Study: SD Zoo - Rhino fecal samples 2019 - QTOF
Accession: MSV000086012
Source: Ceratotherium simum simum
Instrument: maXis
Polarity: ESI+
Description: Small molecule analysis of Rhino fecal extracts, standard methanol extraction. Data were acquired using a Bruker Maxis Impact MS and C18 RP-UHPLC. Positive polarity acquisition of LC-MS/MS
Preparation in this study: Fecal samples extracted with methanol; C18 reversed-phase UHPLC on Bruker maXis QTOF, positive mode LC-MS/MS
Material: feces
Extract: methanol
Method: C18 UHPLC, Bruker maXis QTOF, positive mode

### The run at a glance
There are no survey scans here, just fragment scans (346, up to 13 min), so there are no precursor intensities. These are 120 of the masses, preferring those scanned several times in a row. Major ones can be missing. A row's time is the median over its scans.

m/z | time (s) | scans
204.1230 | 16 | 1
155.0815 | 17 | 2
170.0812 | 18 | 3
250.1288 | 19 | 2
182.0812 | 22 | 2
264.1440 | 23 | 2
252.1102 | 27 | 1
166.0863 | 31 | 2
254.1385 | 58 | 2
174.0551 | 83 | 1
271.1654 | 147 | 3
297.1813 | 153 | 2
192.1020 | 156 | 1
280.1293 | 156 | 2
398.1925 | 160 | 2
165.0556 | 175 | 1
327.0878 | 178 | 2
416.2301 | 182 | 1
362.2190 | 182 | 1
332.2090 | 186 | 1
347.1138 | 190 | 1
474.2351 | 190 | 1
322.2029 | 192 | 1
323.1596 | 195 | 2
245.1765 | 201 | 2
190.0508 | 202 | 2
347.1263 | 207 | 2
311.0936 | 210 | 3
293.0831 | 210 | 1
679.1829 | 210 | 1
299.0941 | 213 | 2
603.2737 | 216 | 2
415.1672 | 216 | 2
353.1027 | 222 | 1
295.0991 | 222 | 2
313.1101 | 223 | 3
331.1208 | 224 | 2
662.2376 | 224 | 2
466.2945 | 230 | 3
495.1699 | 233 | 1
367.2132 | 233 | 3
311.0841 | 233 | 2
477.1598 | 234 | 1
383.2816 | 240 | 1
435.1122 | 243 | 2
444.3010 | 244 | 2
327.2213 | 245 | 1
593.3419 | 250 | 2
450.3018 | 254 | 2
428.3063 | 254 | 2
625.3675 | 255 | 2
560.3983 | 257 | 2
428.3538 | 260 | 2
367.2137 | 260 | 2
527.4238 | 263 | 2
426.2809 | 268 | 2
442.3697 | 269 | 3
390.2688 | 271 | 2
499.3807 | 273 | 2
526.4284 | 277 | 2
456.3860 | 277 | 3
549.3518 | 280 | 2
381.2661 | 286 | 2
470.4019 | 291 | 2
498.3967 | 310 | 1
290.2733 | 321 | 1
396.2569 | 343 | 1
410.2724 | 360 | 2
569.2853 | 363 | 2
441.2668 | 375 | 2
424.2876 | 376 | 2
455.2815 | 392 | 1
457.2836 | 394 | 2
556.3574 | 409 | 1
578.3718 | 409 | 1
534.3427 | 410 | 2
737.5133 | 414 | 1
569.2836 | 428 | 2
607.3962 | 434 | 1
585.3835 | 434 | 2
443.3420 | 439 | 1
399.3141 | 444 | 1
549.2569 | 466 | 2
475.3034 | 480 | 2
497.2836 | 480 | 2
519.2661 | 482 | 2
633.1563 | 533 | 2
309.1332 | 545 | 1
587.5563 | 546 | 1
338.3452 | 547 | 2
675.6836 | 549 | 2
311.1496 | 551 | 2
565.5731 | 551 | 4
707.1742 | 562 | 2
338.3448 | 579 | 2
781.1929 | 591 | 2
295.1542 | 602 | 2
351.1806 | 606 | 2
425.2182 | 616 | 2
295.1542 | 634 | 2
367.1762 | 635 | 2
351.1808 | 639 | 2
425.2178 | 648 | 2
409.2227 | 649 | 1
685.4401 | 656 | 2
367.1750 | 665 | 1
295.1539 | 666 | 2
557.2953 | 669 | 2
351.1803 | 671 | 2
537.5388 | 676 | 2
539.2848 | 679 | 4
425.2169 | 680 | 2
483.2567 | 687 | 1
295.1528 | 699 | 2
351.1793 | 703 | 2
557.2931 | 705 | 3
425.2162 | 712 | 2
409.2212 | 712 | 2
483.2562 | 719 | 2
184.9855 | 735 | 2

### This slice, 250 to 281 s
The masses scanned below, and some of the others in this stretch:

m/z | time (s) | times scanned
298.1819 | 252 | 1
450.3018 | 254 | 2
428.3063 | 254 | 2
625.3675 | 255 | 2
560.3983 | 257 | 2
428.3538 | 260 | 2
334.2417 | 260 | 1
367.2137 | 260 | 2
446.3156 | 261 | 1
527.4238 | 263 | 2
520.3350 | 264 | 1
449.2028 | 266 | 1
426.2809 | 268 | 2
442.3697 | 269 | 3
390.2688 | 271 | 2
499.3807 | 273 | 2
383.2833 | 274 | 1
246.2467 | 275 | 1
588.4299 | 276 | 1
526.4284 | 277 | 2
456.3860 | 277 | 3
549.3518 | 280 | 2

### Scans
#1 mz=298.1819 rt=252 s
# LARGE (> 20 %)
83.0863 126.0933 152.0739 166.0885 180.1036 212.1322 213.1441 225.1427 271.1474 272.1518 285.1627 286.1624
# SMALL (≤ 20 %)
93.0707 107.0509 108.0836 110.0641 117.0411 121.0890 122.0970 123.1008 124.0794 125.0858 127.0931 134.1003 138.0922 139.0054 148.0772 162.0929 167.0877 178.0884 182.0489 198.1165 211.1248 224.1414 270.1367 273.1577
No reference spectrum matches. No confident formula. Low-mass fragments fit 126.0933 C7H12NO+, 122.0970 C8H12N+, 93.0707 C7H9+, 83.0863 C6H11+.

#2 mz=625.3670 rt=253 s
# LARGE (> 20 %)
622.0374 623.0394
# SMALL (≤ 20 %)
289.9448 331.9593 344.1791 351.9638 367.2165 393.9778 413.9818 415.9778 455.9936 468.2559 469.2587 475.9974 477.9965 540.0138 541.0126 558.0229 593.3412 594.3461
Best ion formula, uncertain: C34H49N4O7+. A better scan would help confirm this. Some main peaks are unassigned, so the spectrum may be mixed.

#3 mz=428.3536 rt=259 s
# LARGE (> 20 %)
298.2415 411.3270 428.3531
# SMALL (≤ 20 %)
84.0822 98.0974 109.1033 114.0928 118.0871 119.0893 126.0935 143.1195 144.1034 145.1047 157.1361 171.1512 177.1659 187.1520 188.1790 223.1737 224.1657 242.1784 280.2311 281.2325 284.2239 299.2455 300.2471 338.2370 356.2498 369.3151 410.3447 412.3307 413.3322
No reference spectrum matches. No confident formula. Mass differences fit NH3 to 411.3270. Low-mass fragments fit 171.1512 C9H19N2O+, 143.1195 C7H15N2O+, 118.0871 C5H12NO2+.

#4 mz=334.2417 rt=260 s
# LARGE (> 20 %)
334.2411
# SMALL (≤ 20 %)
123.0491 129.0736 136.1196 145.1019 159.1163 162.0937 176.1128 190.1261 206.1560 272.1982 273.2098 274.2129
Composition C20H32NO3+; not identified further. A better scan would help confirm this.

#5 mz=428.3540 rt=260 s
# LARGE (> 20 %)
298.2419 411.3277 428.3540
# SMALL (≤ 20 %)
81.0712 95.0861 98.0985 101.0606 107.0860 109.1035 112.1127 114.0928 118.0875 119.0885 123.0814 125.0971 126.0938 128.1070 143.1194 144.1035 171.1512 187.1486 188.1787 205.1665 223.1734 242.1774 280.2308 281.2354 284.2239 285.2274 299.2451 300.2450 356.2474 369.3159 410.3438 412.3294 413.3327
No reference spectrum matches. No confident formula. Mass differences fit NH3 to 411.3277. Low-mass fragments fit 171.1512 C9H19N2O+, 144.1035 C7H14NO2+, 118.0875 C5H12NO2+.

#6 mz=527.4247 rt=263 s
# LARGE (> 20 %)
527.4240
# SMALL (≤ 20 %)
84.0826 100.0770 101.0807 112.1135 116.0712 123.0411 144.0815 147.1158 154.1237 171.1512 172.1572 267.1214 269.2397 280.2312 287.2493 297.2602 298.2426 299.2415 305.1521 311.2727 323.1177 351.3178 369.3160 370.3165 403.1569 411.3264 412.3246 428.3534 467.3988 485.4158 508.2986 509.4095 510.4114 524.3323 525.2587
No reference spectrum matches. Ranked ion formulas (unconfirmed): C30H59N2O3S+ 0.08. Mass differences fit C2H2O to 485.4158. Low-mass fragments fit 171.1512 C9H19N2O+, 116.0712 C5H10NO2+, 112.1135 C7H14N+, 84.0826 C5H10N+.

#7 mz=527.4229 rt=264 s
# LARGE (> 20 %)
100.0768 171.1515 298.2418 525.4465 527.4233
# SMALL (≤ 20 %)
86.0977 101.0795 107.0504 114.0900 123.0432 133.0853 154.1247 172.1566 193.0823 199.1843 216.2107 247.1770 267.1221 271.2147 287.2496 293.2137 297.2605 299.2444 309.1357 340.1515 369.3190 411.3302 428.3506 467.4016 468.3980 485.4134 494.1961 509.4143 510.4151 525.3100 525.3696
Best ion formula, uncertain: C28H55N4O5+. A better scan would help confirm this.

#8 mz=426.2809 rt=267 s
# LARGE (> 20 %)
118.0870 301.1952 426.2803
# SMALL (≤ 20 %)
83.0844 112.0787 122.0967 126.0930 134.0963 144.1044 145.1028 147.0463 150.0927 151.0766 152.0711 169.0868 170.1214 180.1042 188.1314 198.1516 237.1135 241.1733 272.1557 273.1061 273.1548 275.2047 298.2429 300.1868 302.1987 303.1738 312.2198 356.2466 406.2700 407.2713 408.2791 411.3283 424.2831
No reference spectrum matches. No confident formula. Low-mass fragments fit 126.0930 C7H12NO+, 118.0870 C5H12NO2+.

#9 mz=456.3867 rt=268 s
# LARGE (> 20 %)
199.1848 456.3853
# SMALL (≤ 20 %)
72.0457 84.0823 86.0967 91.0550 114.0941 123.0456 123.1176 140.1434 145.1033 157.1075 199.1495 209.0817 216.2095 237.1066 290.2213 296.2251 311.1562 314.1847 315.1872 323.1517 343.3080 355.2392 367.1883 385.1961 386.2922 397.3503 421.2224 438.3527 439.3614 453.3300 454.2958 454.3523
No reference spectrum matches. No confident formula. Mass differences fit NH3 to 439.3614. Low-mass fragments fit 140.1434 C9H18N+, 123.1176 C9H15+, 86.0967 C5H12N+, 84.0823 C5H10N+, 72.0457 C3H6NO+. Possible markers: 86.0967 (leucine or isoleucine immonium), 84.0823 (lysine or pipecolate immonium).

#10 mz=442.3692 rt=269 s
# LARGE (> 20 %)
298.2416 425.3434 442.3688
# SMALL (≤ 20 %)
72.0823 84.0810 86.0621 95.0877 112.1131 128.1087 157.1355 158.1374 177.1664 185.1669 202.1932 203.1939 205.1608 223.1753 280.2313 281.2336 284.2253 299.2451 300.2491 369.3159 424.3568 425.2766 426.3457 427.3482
Best ion formula, uncertain: C24H48N3O4+. A better scan would help confirm this.

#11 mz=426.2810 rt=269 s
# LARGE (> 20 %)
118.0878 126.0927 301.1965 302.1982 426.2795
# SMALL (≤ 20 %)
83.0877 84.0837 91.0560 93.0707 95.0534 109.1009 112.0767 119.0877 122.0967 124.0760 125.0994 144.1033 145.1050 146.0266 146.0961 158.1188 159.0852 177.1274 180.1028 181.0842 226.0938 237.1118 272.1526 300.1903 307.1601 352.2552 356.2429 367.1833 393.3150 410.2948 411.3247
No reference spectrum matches. No confident formula. Low-mass fragments fit 118.0878 C5H12NO2+, 93.0707 C7H9+.

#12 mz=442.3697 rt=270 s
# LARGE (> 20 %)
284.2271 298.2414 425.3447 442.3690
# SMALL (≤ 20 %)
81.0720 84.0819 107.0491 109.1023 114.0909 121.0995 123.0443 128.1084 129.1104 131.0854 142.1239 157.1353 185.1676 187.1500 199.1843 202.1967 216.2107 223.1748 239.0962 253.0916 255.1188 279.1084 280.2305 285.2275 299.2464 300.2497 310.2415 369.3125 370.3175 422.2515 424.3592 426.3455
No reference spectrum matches. No confident formula. Mass differences fit NH3 to 425.3447. Low-mass fragments fit 157.1353 C8H17N2O+.

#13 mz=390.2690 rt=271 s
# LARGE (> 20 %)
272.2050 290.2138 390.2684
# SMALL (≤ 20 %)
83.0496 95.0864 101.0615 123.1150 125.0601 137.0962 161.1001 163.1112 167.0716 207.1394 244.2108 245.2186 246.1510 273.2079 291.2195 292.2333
Ion C23H36NO4+, likely [M+H]+ of C23H35NO4; structure open.

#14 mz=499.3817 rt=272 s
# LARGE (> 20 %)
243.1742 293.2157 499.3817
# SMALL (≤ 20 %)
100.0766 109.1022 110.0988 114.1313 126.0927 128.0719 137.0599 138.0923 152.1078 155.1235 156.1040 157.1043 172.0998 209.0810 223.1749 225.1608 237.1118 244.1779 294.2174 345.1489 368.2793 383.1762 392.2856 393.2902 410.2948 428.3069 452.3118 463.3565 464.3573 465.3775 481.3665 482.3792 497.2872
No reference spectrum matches. No confident formula. Low-mass fragments fit 109.1022 C8H13+.

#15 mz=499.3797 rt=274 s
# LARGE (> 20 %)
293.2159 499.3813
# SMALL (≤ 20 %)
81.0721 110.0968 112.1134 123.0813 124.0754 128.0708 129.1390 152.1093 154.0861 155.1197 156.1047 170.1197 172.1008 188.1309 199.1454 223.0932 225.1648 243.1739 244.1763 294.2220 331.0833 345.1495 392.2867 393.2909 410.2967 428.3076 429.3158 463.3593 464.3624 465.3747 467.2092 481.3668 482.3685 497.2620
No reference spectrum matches. No confident formula. Mass differences fit H2O to 481.3668, 2 H2O to 463.3593. Low-mass fragments fit 170.1197 C9H16NO2+, 155.1197 C8H15N2O+, 129.1390 C7H17N2+, 112.1134 C7H14N+.

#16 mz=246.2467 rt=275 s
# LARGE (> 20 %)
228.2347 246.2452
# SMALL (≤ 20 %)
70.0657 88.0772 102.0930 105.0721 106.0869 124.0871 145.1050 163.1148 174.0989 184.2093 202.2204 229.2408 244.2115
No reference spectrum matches. No confident formula. Mass differences fit H2O to 228.2347. Low-mass fragments fit 102.0930 C5H12NO+, 88.0772 C4H10NO+.

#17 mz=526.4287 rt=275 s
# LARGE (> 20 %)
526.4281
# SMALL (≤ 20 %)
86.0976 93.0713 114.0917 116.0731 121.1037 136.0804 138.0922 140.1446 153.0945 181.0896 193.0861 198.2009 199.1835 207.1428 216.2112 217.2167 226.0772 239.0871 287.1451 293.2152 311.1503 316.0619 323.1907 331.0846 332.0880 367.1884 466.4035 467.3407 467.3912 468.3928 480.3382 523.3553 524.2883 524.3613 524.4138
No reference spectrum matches. No confident formula. Low-mass fragments fit 140.1446 C9H18N+, 93.0713 C7H9+, 86.0976 C5H12N+. Possible markers: 86.0976 (leucine or isoleucine immonium).

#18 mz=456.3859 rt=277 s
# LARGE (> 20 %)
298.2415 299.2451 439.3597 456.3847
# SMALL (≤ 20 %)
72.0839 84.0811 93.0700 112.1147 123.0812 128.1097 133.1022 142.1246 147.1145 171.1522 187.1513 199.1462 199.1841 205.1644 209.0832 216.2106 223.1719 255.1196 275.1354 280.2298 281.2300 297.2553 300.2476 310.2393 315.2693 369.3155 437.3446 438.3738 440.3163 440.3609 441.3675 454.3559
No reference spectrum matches. No confident formula. Mass differences fit NH3 to 439.3597. Low-mass fragments fit 142.1246 C8H16NO+.

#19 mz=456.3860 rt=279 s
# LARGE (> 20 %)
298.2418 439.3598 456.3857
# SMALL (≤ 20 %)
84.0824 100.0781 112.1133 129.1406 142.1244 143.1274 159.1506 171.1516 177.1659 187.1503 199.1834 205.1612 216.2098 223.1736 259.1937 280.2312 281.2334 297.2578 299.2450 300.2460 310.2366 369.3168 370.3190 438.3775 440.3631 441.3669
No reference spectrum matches. No confident formula. Mass differences fit NH3 to 439.3598. Low-mass fragments fit 142.1244 C8H16NO+.

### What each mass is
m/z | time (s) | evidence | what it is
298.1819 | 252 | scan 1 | unlabelled
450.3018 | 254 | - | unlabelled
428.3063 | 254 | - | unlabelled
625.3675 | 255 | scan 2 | tentatively C34H49N4O7+ (the spectrum may be mixed)
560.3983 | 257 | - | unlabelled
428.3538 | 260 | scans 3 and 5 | unlabelled
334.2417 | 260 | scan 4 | probably C20H32NO3+
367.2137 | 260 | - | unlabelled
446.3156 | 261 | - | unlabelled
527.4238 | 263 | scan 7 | tentatively C28H55N4O5+
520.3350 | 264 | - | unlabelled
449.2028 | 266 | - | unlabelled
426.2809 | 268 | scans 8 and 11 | unlabelled
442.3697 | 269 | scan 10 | tentatively C24H48N3O4+
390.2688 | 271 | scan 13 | probably C23H35NO4 [M+H]+
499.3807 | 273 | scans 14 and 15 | unlabelled
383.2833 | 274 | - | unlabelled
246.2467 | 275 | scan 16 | unlabelled
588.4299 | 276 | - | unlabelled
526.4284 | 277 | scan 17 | unlabelled
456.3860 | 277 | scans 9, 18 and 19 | unlabelled
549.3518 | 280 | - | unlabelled